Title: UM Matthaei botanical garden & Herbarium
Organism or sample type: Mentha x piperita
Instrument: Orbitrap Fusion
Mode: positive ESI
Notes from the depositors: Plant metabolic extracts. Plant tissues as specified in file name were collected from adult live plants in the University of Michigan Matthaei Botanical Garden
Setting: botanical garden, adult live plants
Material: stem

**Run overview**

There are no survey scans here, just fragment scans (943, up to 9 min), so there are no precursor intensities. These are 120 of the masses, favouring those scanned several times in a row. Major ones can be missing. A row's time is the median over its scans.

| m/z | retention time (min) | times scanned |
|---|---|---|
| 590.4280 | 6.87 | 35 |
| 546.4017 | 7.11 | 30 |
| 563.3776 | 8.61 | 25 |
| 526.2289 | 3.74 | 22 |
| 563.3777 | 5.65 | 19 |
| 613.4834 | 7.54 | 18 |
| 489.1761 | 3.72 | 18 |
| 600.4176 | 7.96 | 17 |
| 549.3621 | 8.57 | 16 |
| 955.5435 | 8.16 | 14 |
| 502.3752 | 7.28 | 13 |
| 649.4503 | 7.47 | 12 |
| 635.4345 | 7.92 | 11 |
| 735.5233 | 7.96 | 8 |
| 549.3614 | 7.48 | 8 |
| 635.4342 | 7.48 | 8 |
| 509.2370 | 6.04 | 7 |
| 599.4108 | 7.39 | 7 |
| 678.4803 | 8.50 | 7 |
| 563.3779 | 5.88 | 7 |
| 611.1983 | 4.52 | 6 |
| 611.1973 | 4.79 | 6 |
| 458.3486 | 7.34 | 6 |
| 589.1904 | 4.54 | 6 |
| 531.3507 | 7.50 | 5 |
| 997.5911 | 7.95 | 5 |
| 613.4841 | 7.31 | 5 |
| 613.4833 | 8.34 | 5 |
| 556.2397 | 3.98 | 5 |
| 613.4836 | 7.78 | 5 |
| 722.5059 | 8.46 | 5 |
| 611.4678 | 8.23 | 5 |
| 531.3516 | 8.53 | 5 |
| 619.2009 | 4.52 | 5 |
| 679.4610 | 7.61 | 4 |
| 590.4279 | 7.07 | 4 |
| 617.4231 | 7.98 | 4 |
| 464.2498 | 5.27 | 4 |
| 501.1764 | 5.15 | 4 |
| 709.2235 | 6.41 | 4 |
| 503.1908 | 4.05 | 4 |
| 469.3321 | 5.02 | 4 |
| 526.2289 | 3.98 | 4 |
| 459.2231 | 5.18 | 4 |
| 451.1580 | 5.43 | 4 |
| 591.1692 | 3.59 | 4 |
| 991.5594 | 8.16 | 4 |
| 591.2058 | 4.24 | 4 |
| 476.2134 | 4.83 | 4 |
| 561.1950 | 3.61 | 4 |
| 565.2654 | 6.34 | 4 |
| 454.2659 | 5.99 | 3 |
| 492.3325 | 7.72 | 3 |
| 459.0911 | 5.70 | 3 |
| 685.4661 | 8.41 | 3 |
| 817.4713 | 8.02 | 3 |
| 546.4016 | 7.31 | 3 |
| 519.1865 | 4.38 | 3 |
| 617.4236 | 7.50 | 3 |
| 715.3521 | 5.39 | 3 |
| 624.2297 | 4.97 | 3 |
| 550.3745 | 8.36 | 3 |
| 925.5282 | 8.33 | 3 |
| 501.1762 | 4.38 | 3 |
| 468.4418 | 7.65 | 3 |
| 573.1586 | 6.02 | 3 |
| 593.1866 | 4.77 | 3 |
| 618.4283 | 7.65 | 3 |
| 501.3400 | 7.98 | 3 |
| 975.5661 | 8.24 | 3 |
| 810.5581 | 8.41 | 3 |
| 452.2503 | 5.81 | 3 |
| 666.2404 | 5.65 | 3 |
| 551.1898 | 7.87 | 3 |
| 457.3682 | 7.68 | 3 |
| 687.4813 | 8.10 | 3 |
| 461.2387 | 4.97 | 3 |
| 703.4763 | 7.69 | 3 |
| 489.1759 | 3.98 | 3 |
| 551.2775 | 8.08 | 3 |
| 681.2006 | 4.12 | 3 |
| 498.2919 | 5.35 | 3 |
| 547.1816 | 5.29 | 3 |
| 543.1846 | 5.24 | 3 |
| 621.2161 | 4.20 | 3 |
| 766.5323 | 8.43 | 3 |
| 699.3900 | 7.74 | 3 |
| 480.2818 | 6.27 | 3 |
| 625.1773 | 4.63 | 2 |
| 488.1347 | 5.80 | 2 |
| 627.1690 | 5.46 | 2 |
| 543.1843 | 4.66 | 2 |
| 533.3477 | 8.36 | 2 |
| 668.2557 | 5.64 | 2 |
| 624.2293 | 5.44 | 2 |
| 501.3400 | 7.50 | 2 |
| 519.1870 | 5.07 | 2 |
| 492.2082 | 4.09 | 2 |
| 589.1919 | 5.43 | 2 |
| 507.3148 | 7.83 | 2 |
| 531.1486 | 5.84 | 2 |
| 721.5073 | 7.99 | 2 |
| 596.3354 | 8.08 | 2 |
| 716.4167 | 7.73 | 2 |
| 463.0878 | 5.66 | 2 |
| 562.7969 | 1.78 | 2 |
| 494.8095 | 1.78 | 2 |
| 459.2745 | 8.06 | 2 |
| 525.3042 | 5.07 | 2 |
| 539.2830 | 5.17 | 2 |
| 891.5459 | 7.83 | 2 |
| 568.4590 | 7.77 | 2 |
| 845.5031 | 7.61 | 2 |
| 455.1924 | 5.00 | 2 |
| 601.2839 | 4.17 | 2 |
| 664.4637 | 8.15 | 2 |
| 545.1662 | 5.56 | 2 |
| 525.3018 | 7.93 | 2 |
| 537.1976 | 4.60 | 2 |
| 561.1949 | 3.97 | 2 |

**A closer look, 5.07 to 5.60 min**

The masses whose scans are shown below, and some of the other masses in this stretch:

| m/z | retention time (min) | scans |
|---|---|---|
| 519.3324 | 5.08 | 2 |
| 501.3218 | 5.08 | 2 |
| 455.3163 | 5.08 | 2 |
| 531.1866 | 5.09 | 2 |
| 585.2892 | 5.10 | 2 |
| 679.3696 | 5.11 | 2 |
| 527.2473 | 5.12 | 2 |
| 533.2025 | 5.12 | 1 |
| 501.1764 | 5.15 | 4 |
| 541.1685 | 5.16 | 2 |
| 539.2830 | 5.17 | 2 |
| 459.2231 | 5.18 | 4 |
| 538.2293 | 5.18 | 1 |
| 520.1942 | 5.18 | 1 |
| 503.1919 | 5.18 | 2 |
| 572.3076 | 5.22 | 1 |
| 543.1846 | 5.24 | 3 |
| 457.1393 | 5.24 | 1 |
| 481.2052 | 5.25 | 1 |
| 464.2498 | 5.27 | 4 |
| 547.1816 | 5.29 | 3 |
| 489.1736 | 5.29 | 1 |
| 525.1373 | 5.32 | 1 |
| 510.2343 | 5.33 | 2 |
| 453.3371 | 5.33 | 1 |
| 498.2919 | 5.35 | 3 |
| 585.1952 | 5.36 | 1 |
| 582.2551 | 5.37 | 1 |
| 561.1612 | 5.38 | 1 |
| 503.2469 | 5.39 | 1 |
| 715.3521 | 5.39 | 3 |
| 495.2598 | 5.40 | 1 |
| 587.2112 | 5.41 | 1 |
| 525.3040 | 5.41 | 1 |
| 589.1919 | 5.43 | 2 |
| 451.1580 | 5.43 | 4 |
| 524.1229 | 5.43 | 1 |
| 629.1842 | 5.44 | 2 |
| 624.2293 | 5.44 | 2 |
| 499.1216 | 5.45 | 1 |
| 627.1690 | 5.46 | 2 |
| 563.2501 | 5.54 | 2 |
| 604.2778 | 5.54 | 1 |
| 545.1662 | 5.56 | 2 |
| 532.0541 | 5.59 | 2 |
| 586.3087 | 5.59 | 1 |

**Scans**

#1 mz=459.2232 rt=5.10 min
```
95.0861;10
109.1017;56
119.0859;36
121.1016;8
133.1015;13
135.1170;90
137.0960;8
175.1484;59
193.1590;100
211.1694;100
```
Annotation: [M+H]+ of C22H34O10; a weak lead is CC1=CC(=O)CC(C)(C)C1CCC(C)OC1OC(COC(=O)CC(=O)O)C(O)C(O)C1O or something close to it.
Peak assignments: 95.0861 C7H11+; 109.1017 C8H13+; 119.0859 C9H11+; 121.1016 C9H13+; 133.1015 C10H13+; 135.1170 C10H15+; 137.0960 C9H13O+; 175.1484 C13H19+; 193.1590 C13H21O+; 211.1694 C13H23O2+

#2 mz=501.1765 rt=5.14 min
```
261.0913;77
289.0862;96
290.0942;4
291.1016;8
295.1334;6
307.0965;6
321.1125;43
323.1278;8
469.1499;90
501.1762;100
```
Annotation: The ion is C26H29O10+.
Peak assignments: 261.0913 C18H13O2+; 289.0862 C19H13O3+; 291.1016 C19H15O3+; 295.1334 C19H19O3+; 307.0965 C19H15O4+ (C7H14O6 lost); 321.1125 C20H17O4+ (C6H12O6 lost); 323.1278 C20H19O4+ (C6H10O6 lost); 469.1499 C25H25O9+ (CH4O lost); 501.1762 precursor

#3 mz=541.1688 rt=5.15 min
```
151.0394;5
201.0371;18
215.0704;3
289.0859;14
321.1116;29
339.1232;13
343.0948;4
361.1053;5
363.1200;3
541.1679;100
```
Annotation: Best ion formula, uncertain: C26H30NaO11+.
Peak assignments: 151.0394 C8H7O3+; 201.0371 C6H10NaO6+; 215.0704 C13H11O3+; 289.0859 C19H13O3+; 339.1232 C20H19O5+; 343.0948 C20H16NaO4+ (C6H14O7 lost); 361.1053 C20H18NaO5+ (C6H12O6 lost); 363.1200 C20H20NaO5+ (C6H10O6 lost); 541.1679 precursor

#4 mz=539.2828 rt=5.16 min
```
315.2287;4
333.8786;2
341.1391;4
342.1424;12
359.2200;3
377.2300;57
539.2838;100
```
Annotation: Ion C26H44NaO10+, likely [M+Na]+ of C26H44O10; structure open. This scan alone may not settle the call.
Peak assignments: 359.2200 C20H32NaO4+ (C6H12O6 lost); 377.2300 C20H34NaO5+ (C6H10O5 lost); 539.2838 precursor

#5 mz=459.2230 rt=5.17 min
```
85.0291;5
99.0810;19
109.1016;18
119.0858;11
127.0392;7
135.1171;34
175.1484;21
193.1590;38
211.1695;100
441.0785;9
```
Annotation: [M+H]+ of C22H34O10; a weak lead is CC1=CC(=O)CC(C)(C)C1CCC(C)OC1OC(COC(=O)CC(=O)O)C(O)C(O)C1O or something close to it. Likely class: Fatty Acyls.
Peak assignments: 85.0291 C4H5O2+; 99.0810 C6H11O+; 109.1016 C8H13+; 119.0858 C9H11+; 127.0392 C6H7O3+; 135.1171 C10H15+; 175.1484 C13H19+; 193.1590 C13H21O+; 211.1695 C13H23O2+

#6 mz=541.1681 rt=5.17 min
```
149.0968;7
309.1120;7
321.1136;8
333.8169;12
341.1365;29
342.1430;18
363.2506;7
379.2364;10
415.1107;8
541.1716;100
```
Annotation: Best ion formula, uncertain: C26H30NaO11+.

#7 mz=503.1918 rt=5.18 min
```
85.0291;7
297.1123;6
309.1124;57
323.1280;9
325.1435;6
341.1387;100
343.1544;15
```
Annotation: The ion is C26H31O10+.
Peak assignments: 85.0291 C4H5O2+; 297.1123 C18H17O4+; 309.1124 C19H17O4+ (C7H14O6 lost); 323.1280 C20H19O4+ (C6H12O6 lost); 325.1435 C20H21O4+ (C6H10O6 lost); 341.1387 C20H21O5+ (C6H10O5 lost); 343.1544 C20H23O5+ (C6H8O5 lost)

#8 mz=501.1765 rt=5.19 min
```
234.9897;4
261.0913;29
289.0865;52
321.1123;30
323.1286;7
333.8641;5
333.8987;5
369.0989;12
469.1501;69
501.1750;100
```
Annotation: Ion C26H29O10+, likely [M+H]+ of C26H28O10; structure open.
Peak assignments: 261.0913 C18H13O2+; 289.0865 C19H13O3+; 321.1123 C20H17O4+ (C6H12O6 lost); 323.1286 C20H19O4+ (C6H10O6 lost); 369.0989 C20H17O7+ (C6H12O3 lost); 469.1501 C25H25O9+ (CH4O lost); 501.1750 precursor

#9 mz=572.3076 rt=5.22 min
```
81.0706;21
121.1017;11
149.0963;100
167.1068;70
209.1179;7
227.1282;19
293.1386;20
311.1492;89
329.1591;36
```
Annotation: Ion C28H46NO11+, likely [M+NH4]+ of C28H42O11; structure open.
Peak assignments: 81.0706 C6H9+; 121.1017 C9H13+; 149.0963 C10H13O+; 167.1068 C10H15O2+; 209.1179 C12H17O3+; 227.1282 C12H19O4+; 293.1386 C16H21O5+; 311.1492 C16H23O6+; 329.1591 C16H25O7+
Ranked candidates for C28H42O11 [M+NH4]+: 44% CC(C)(O)C1CC=C(C(=O)OCC2OC(OCCC=CCC3C(=O)CCC3CC(=O)O)C(O)C(O)C2O)CC1; 56% not listed

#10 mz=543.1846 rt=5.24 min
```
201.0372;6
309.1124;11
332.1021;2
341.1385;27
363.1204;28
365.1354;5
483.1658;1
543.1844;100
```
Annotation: Ion C26H32NaO11+, likely [M+Na]+ of C26H32O11; structure open.
Peak assignments: 201.0372 C6H10NaO6+; 309.1124 C19H17O4+; 341.1385 C20H21O5+; 363.1204 C20H20NaO5+ (C6H12O6 lost); 483.1658 C26H27O9+; 543.1844 precursor

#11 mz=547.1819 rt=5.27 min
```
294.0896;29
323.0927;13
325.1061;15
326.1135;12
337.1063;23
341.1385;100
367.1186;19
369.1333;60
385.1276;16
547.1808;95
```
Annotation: Best ion formula, uncertain: C27H31O12+.
Peak assignments: 294.0896 C18H14O4+•; 323.0927 C19H15O5+; 341.1385 C20H21O5+; 367.1186 C21H19O6+ (C6H12O6 lost); 369.1333 C21H21O6+ (C6H10O6 lost); 547.1808 precursor

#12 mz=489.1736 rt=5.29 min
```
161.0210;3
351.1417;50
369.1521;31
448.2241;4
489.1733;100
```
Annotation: Ion C23H30NaO10+, likely [M+Na]+ of C23H30O10; structure open.
Peak assignments: 161.0210 C7H6NaO3+; 351.1417 C16H24NaO7+ (C7H6O3 lost); 369.1521 C16H26NaO8+ (C7H4O2 lost); 489.1733 precursor

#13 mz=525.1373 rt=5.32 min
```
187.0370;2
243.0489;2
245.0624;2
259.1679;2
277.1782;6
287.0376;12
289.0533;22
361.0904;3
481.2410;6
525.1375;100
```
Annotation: Ion C25H26NaO11+, likely [M+Na]+ of C25H26O11; structure open.
Peak assignments: 187.0370 C9H8NaO3+; 243.0489 C8H12NaO7+; 287.0376 C9H12NaO9+; 289.0533 C9H14NaO9+; 361.0904 C16H18NaO8+ (C9H8O3 lost); 525.1375 precursor

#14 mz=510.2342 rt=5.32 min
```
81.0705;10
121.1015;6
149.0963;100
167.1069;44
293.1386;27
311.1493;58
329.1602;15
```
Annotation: Ion C25H36NO10+, likely [M+NH4]+ of C25H32O10; structure open.
Peak assignments: 81.0705 C6H9+; 121.1015 C9H13+; 149.0963 C10H13O+; 167.1069 C10H15O2+; 293.1386 C16H21O5+; 311.1493 C16H23O6+ (C9H13NO4 lost); 329.1602 C16H25O7+ (C9H11NO3 lost)
Ranked candidates for C25H32O10 [M+NH4]+: 14% CC(C)(O)C1CC=C(C(=O)OCC2OC(Oc3ccc(C=CC(=O)O)cc3)C(O)C(O)C2O)CC1 (in silico); 86% not listed

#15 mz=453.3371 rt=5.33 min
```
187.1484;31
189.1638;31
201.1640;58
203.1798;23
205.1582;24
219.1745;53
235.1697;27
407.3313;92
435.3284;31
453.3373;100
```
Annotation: The ion is C30H45O3+.
Peak assignments: 187.1484 C14H19+; 189.1638 C14H21+; 201.1640 C15H21+; 203.1798 C15H23+; 205.1582 C14H21O+; 219.1745 C15H23O+; 235.1697 C15H23O2+; 407.3313 C29H43O+ (CH2O2 lost); 453.3373 precursor

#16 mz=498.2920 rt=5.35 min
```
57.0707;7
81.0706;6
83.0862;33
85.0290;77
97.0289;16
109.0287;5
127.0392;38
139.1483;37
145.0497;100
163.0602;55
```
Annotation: Ion C22H44NO11+, likely [M+NH4]+ of C22H40O11; structure open.
Peak assignments: 57.0707 C4H9+; 81.0706 C6H9+; 83.0862 C6H11+; 85.0290 C4H5O2+; 97.0289 C5H5O2+; 109.0287 C6H5O2+; 127.0392 C6H7O3+; 139.1483 C10H19+; 145.0497 C6H9O4+; 163.0602 C6H11O5+
Ranked candidates for C22H40O11 [M+NH4]+: 8% CC(C)=CCCC(C)CCOC1OC(CO)C(OC2OC(CO)C(O)C(O)C2O)C(O)C1O; 4% CC1CCC(C(C)C)C(OC2OC(CO)C(O)C(O)C2OC2OC(CO)C(O)C(O)C2O)C1; 88% not listed

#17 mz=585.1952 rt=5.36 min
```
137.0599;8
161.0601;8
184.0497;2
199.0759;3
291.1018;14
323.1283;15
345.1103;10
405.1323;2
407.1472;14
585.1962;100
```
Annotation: Best ion formula, uncertain: C28H34NaO12+.
Peak assignments: 137.0599 C8H9O2+; 161.0601 C10H9O2+; 184.0497 C10H9NaO2+•; 199.0759 C13H11O2+; 291.1018 C19H15O3+; 323.1283 C20H19O4+; 345.1103 C20H18NaO4+; 405.1323 C22H22NaO6+ (C6H12O6 lost); 407.1472 C22H24NaO6+ (C6H10O6 lost); 585.1962 precursor

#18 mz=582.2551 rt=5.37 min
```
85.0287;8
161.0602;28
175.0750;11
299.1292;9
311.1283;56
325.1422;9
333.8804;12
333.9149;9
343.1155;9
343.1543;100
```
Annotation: Ion C28H40NO12+, likely [M+NH4]+ of C28H36O12; structure open.
Peak assignments: 85.0287 C4H5O2+; 161.0602 C10H9O2+; 175.0750 C11H11O2+; 299.1292 C18H19O4+; 311.1283 C19H19O4+; 343.1543 C20H23O5+

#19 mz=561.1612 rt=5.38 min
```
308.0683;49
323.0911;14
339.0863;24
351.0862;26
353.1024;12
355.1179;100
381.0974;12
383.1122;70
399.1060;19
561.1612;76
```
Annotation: Best ion formula, uncertain: C27H29O13+.
Peak assignments: 308.0683 C18H12O5+•; 323.0911 C19H15O5+; 339.0863 C19H15O6+; 351.0862 C20H15O6+; 353.1024 C20H17O6+; 355.1179 C20H19O6+; 381.0974 C21H17O7+ (C6H12O6 lost); 383.1122 C21H19O7+ (C6H10O6 lost); 561.1612 precursor

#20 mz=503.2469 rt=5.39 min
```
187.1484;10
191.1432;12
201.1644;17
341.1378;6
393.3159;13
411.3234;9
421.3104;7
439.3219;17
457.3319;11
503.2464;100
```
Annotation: Appears at about the same time as scan 16, and together they fit one molecule, C22H40O11, as [M+NH4]+ there and [M+Na]+ here. Going by this scan only: Best ion formula, uncertain: C27H36NO8+. What was isolated is the M+1 isotope of that ion.

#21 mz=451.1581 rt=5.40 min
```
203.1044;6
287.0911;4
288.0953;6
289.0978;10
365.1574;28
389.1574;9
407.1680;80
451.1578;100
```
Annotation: Ion C20H28NaO10+, likely [M+Na]+ of C20H28O10; structure open.
Peak assignments: 203.1044 C11H16NaO2+; 365.1574 C17H26NaO7+ (C3H2O3 lost); 389.1574 C19H26NaO7+ (CH2O3 lost); 407.1680 C19H28NaO8+ (CO2 lost); 451.1578 precursor

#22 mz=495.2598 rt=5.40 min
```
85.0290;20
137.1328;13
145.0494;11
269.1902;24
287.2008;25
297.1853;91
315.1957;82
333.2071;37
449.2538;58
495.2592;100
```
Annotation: The ion is C26H39O9+.
Peak assignments: 85.0290 C4H5O2+; 137.1328 C10H17+; 145.0494 C6H9O4+; 269.1902 C19H25O+; 287.2008 C19H27O2+; 297.1853 C20H25O2+ (C6H14O7 lost); 315.1957 C20H27O3+ (C6H12O6 lost); 333.2071 C20H29O4+ (C6H10O5 lost); 449.2538 C25H37O7+ (CH2O2 lost); 495.2592 precursor

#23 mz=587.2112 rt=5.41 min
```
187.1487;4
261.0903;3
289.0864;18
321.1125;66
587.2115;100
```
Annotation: Comes out with scan 18, and together they fit one molecule, C28H36O12, as [M+NH4]+ there and [M+Na]+ here. The ion is then C28H36NaO12+.
Peak assignments: 187.1487 C14H19+; 289.0864 C19H13O3+; 321.1125 C20H17O4+; 587.2115 precursor
Ranked candidates for C28H36O12 [M+Na]+: 21% Traxillaside, COc1cc(CC2C(=O)OCC2Cc2cc(OC)c(OC)c(OC)c2)ccc1OC1OC(CO)C(O)C(O)C1O; 79% not listed

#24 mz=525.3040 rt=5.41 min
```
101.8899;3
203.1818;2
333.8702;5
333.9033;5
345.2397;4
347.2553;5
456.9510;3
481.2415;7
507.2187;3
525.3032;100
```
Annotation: Best ion formula, uncertain: C26H46NaO9+. This scan alone may not settle the call.

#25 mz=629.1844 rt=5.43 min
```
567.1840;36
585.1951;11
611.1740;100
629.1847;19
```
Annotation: Ion C29H34NaO14+, likely [M+Na]+ of C29H34O14; structure open.
Peak assignments: 567.1840 C28H32NaO11+ (CH2O3 lost); 585.1951 C28H34NaO12+ (CO2 lost); 611.1740 C29H32NaO13+ (H2O lost); 629.1847 precursor

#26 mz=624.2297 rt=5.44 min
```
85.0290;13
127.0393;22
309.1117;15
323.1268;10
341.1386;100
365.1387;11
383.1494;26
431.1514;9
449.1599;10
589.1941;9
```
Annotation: Elutes with scan 25, and the two masses fit one molecule, C29H34O14, as [M+Na]+ there and [M+NH4]+ here. So this ion is probably C29H38NO14+.
Peak assignments: 85.0290 C4H5O2+; 127.0393 C6H7O3+; 341.1386 C20H21O5+; 365.1387 C22H21O5+; 383.1494 C22H23O6+; 449.1599 C26H25O7+; 589.1941 C29H33O13+ (H2O + NH3 lost)

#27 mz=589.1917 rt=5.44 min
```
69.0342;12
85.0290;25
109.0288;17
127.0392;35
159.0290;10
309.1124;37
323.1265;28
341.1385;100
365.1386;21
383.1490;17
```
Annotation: Ion C29H33O13+, likely [M+H]+ of C29H32O13; structure open.
Peak assignments: 69.0342 C4H5O+; 85.0290 C4H5O2+; 109.0288 C6H5O2+; 127.0392 C6H7O3+; 159.0290 C6H7O5+; 309.1124 C19H17O4+; 341.1385 C20H21O5+; 365.1386 C22H21O5+; 383.1490 C22H23O6+

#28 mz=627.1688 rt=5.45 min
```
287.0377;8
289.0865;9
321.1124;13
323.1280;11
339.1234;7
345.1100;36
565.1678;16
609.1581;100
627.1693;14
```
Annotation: Ion C29H32NaO14+, likely [M+Na]+ of C29H32O14; structure open.
Peak assignments: 287.0377 C9H12NaO9+; 289.0865 C19H13O3+; 321.1124 C20H17O4+; 323.1280 C20H19O4+; 339.1234 C20H19O5+; 345.1100 C20H18NaO4+; 565.1678 C28H30NaO11+ (CH2O3 lost); 609.1581 C29H30NaO13+ (H2O lost); 627.1693 precursor
Ranked candidates for C29H32O14 [M+Na]+: 24% CC(C)Cc1c2c(cc3c1OC1c4cc(OOC5C(O)OC(COC(=O)CC(=O)O)C(O)C5O)ccc4OCC31)OCO2; 76% not listed

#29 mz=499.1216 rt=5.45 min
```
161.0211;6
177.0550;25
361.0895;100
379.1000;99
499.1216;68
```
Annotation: Ion C23H24NaO11+, likely [M+Na]+ of C23H24O11; structure open. Likely class: Cinnamic acids and derivatives.
Peak assignments: 161.0211 C7H6NaO3+; 177.0550 C10H9O3+; 361.0895 C16H18NaO8+ (C7H6O3 lost); 379.1000 C16H20NaO9+ (C7H4O2 lost); 499.1216 precursor
Ranked candidates for C23H24O11 [M+Na]+: 49% COc1cc(C=CC(=O)OCC2OC(Oc3ccccc3C(=O)O)C(O)C(O)C2O)ccc1O; 51% not listed

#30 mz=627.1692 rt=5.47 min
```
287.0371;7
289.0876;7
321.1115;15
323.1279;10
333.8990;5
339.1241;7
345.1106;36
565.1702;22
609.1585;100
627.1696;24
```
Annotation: Ion C29H32NaO14+, likely [M+Na]+ of C29H32O14; structure open.
Peak assignments: 287.0371 C9H12NaO9+; 321.1115 C18H18NaO4+; 323.1279 C20H19O4+; 339.1241 C20H19O5+; 345.1106 C20H18NaO4+; 565.1702 C28H30NaO11+ (CH2O3 lost); 609.1585 C29H30NaO13+ (H2O lost); 627.1696 precursor
Ranked candidates for C29H32O14 [M+Na]+: 24% CC(C)Cc1c2c(cc3c1OC1c4cc(OOC5C(O)OC(COC(=O)CC(=O)O)C(O)C5O)ccc4OCC31)OCO2; 76% not listed

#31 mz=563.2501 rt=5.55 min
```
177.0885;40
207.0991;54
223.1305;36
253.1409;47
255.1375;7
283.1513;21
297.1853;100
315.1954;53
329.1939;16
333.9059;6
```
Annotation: Best ion formula, uncertain: C29H39O11+.

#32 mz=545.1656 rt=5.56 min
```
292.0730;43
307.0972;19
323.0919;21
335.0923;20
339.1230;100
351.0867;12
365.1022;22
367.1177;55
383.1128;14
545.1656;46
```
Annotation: Best ion formula, uncertain: C27H29O12+.
Peak assignments: 292.0730 C18H12O4+•; 307.0972 C19H15O4+; 323.0919 C19H15O5+; 335.0923 C20H15O5+; 339.1230 C20H19O5+; 351.0867 C20H15O6+ (C7H14O6 lost); 365.1022 C21H17O6+ (C6H12O6 lost); 367.1177 C21H19O6+ (C6H10O6 lost); 383.1128 C21H19O7+ (C6H10O5 lost); 545.1656 precursor

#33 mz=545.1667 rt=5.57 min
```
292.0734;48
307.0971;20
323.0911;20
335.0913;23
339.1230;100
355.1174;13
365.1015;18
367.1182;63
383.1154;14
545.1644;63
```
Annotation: Best ion formula, uncertain: C27H29O12+.
Peak assignments: 292.0734 C18H12O4+•; 307.0971 C19H15O4+; 323.0911 C19H15O5+; 335.0913 C20H15O5+; 339.1230 C20H19O5+; 355.1174 C20H19O6+ (C7H10O6 lost); 365.1015 C21H17O6+ (C6H12O6 lost); 367.1182 C21H19O6+ (C6H10O6 lost); 545.1644 precursor

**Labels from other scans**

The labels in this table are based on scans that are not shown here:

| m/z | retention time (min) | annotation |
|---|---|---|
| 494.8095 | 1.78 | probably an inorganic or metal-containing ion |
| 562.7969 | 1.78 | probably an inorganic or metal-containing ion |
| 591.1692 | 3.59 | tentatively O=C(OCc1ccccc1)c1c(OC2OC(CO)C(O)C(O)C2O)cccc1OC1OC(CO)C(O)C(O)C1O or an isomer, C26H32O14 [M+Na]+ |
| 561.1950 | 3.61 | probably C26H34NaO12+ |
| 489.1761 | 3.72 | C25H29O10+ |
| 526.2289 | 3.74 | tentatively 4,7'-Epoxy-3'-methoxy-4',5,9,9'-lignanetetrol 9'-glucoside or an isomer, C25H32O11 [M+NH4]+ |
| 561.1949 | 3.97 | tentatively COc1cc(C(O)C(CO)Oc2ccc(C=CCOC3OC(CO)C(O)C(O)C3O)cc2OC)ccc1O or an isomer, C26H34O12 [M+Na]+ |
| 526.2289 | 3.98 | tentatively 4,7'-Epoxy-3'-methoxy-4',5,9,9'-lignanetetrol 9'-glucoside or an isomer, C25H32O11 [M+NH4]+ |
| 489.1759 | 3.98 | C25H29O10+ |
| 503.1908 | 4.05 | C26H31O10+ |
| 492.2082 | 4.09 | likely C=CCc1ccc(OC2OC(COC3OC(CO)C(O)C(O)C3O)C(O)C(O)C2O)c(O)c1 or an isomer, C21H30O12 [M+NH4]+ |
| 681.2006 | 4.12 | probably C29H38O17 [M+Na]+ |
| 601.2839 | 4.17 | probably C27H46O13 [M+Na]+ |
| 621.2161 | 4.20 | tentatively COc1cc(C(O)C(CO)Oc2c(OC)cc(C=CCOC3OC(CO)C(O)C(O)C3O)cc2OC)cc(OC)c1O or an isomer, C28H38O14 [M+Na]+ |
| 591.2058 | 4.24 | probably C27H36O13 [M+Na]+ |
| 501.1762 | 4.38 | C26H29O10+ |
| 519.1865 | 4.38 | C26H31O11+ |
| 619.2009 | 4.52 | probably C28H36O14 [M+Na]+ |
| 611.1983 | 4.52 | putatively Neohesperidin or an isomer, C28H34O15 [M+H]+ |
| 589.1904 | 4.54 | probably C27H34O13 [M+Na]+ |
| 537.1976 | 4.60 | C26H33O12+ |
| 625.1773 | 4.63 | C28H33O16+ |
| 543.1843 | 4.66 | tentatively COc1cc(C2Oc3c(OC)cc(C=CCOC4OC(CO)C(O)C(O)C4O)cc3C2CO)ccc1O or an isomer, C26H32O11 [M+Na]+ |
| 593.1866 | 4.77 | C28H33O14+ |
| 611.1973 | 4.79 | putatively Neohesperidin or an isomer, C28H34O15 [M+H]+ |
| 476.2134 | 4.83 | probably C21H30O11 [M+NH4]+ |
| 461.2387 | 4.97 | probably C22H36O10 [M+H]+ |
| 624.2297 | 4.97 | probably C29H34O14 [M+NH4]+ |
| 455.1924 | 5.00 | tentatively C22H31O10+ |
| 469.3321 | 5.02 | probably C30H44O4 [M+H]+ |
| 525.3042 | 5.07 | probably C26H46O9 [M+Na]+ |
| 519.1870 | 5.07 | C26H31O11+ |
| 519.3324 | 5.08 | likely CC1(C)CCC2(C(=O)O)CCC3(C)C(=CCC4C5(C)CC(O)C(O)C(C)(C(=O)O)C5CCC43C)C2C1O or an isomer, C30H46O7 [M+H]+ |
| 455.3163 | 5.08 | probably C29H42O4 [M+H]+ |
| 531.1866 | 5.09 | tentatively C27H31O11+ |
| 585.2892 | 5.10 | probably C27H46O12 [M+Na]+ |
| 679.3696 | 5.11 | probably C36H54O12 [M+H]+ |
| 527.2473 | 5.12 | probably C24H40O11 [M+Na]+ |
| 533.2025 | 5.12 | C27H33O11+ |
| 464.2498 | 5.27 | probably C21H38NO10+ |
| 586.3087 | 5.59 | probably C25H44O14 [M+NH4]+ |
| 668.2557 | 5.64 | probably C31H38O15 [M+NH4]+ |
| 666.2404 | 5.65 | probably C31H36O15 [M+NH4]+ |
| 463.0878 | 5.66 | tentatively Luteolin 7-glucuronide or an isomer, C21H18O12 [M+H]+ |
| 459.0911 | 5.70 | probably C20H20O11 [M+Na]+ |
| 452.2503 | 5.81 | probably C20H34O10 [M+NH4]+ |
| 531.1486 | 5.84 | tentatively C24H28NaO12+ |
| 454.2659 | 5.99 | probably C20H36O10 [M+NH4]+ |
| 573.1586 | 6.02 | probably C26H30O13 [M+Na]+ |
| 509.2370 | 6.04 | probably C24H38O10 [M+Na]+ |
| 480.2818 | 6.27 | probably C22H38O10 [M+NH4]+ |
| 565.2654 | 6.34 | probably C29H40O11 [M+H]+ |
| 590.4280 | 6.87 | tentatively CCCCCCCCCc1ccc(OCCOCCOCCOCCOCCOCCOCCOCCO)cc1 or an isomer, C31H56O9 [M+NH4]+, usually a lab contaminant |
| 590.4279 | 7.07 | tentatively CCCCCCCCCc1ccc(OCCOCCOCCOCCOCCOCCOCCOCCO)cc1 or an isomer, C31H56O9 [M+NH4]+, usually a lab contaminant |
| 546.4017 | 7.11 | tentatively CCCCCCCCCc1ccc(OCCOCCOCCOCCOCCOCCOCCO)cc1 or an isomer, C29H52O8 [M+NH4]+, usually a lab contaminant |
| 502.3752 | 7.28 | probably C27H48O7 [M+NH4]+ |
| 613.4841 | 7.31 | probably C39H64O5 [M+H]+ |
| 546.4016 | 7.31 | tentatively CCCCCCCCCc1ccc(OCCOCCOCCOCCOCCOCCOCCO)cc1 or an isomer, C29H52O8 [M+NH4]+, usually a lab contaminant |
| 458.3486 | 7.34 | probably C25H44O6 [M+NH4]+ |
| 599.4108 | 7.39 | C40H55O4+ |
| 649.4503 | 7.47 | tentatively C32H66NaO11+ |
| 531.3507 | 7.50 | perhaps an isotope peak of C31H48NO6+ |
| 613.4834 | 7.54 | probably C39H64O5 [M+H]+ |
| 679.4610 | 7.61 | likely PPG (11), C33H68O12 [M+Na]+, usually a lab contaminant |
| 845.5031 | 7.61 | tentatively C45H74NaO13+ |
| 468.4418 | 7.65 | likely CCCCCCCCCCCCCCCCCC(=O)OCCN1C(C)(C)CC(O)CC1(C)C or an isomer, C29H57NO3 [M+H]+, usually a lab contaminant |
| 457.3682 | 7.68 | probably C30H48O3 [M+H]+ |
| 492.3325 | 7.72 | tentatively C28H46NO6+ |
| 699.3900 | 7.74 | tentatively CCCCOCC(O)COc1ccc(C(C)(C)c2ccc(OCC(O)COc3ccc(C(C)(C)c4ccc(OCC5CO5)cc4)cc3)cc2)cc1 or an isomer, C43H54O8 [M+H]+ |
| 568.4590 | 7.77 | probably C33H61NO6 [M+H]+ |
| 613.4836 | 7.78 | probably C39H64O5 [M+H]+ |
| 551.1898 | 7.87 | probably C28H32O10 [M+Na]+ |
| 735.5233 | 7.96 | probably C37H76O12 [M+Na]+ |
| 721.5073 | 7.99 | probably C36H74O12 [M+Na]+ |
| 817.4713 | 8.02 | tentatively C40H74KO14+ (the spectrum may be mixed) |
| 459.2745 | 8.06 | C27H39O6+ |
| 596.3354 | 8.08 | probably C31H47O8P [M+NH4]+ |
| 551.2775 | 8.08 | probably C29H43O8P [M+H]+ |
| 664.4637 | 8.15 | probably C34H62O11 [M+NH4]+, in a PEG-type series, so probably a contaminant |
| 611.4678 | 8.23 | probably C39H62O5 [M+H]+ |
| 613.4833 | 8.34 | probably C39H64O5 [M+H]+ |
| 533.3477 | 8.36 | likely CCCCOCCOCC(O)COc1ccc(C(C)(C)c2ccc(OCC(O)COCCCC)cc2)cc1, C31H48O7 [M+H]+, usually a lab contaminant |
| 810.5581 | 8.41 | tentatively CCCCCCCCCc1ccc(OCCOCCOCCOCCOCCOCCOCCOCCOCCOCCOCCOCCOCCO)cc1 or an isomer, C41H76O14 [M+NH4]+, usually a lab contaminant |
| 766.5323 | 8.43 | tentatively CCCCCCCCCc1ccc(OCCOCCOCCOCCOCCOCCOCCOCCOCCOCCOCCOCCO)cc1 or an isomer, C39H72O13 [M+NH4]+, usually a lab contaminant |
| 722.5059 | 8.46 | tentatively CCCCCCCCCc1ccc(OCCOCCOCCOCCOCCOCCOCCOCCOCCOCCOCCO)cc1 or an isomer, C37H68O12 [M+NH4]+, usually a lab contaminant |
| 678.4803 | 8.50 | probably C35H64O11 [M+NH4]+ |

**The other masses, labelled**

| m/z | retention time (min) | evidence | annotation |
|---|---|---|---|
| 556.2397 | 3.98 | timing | probably [M+NH4]+ of the molecule that gives 561.1949 (C26H34O12) |
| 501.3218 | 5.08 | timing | probably [M+H-H2O]+ of the molecule that gives 519.3324 (C30H46O7) |
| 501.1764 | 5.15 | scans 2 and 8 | probably C26H28O10 [M+H]+ |
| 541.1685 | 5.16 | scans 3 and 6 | tentatively C26H30NaO11+ |
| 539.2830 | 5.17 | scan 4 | probably C26H44O10 [M+Na]+ |
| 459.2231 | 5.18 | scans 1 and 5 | tentatively CC1=CC(=O)CC(C)(C)C1CCC(C)OC1OC(COC(=O)CC(=O)O)C(O)C(O)C1O or an isomer, C22H34O10 [M+H]+ |
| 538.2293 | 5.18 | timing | probably [M+NH4]+ of the molecule that gives 543.1846 (C26H32O11) |
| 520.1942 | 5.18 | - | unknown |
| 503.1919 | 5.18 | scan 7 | C26H31O10+ |
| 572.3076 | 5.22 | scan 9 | probably C28H42O11 [M+NH4]+ |
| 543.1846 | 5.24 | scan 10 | probably C26H32O11 [M+Na]+ |
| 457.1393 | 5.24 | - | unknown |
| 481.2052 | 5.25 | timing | probably [M+Na]+ of the molecule that gives 459.2231 (C22H34O10) |
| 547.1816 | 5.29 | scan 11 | tentatively C27H31O12+ |
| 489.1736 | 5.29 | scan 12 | probably C23H30O10 [M+Na]+ |
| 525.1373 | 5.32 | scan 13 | probably C25H26O11 [M+Na]+ |
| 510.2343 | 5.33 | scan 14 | probably C25H32O10 [M+NH4]+ |
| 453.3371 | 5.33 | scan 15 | C30H45O3+ |
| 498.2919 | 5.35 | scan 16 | probably C22H40O11 [M+NH4]+ |
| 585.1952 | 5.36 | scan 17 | tentatively C28H34NaO12+ |
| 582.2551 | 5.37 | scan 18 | probably C28H36O12 [M+NH4]+ |
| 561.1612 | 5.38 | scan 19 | tentatively C27H29O13+ |
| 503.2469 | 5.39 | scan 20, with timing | probably [M+Na]+ of the molecule that gives 498.2919 (C22H40O11) |
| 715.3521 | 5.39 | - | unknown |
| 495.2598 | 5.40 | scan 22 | C26H39O9+ |
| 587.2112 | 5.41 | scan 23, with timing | probably [M+Na]+ of the molecule that gives 582.2551 (C28H36O12) |
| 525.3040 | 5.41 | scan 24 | tentatively C26H46NaO9+ |
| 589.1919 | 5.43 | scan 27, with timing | probably [M+H-H2O]+ of the molecule that gives 624.2293 (C29H34O14) |
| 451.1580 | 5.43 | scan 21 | probably C20H28O10 [M+Na]+ |
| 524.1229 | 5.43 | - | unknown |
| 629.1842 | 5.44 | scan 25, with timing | probably [M+Na]+ of the molecule that gives 624.2293 (C29H34O14) |
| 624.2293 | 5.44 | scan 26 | probably C29H34O14 [M+NH4]+ |
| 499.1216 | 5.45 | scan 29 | probably C23H24O11 [M+Na]+ |
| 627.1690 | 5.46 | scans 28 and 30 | probably C29H32O14 [M+Na]+ |
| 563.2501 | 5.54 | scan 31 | tentatively C29H39O11+ |
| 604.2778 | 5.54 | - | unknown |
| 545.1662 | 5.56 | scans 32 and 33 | tentatively C27H29O12+ |
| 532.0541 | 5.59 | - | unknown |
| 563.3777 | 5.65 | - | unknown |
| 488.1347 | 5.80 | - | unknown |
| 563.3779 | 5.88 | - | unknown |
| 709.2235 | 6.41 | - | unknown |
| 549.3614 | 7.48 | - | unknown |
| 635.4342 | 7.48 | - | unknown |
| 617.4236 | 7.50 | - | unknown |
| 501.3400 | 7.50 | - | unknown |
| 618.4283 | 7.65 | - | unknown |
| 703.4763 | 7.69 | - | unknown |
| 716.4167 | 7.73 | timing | probably [M+NH4]+ of the molecule that gives 699.3900 (C43H54O8) |
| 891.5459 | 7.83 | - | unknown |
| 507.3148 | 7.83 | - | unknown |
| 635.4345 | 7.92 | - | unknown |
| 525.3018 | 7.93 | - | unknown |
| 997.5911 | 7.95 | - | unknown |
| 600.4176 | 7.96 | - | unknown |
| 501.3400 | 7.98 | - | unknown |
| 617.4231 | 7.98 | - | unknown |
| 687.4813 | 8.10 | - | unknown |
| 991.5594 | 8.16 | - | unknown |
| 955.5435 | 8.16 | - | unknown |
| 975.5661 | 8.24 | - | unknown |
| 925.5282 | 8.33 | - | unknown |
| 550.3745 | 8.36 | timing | probably [M+NH4]+ of the molecule that gives 533.3477 (C31H48O7), usually a lab contaminant |
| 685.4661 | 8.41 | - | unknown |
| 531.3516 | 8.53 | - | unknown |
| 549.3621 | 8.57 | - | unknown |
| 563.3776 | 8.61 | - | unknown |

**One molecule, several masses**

- At 3.97 min, 2 masses probably come from one molecule, tentatively COc1cc(C(O)C(CO)Oc2ccc(C=CCOC3OC(CO)C(O)C(O)C3O)cc2OC)ccc1O or an isomer (C26H34O12): 561.1949 [M+Na]+ and 556.2397 [M+NH4]+.
- At 5.08 min, 2 masses probably come from one molecule, likely CC1(C)CCC2(C(=O)O)CCC3(C)C(=CCC4C5(C)CC(O)C(O)C(C)(C(=O)O)C5CCC43C)C2C1O or an isomer (C30H46O7): 519.3324 [M+H]+ and 501.3218 [M+H-H2O]+.
- At 5.18 min, 2 masses probably come from one molecule, tentatively CC1=CC(=O)CC(C)(C)C1CCC(C)OC1OC(COC(=O)CC(=O)O)C(O)C(O)C1O or an isomer (C22H34O10): 459.2231 [M+H]+ and 481.2052 [M+Na]+.
- At 5.24 min, 2 masses probably come from one molecule, C26H32O11: 543.1846 [M+Na]+ and 538.2293 [M+NH4]+.
- At 5.35 min, 2 masses probably come from one molecule, C22H40O11: 498.2919 [M+NH4]+ and 503.2469 [M+Na]+.
- At 5.37 min, 2 masses probably come from one molecule, C28H36O12: 582.2551 [M+NH4]+ and 587.2112 [M+Na]+.
- At 5.44 min, 3 masses probably come from one molecule, C29H34O14: 624.2293 [M+NH4]+, 629.1842 [M+Na]+ and 589.1919 [M+H-H2O]+.
- At 7.74 min, 2 masses probably come from one molecule, tentatively CCCCOCC(O)COc1ccc(C(C)(C)c2ccc(OCC(O)COc3ccc(C(C)(C)c4ccc(OCC5CO5)cc4)cc3)cc2)cc1 or an isomer (C43H54O8): 699.3900 [M+H]+ and 716.4167 [M+NH4]+.
- At 8.36 min, 2 masses probably come from one molecule, likely CCCCOCCOCC(O)COc1ccc(C(C)(C)c2ccc(OCC(O)COCCCC)cc2)cc1 (C31H48O7), usually a lab contaminant: 533.3477 [M+H]+ and 550.3745 [M+NH4]+.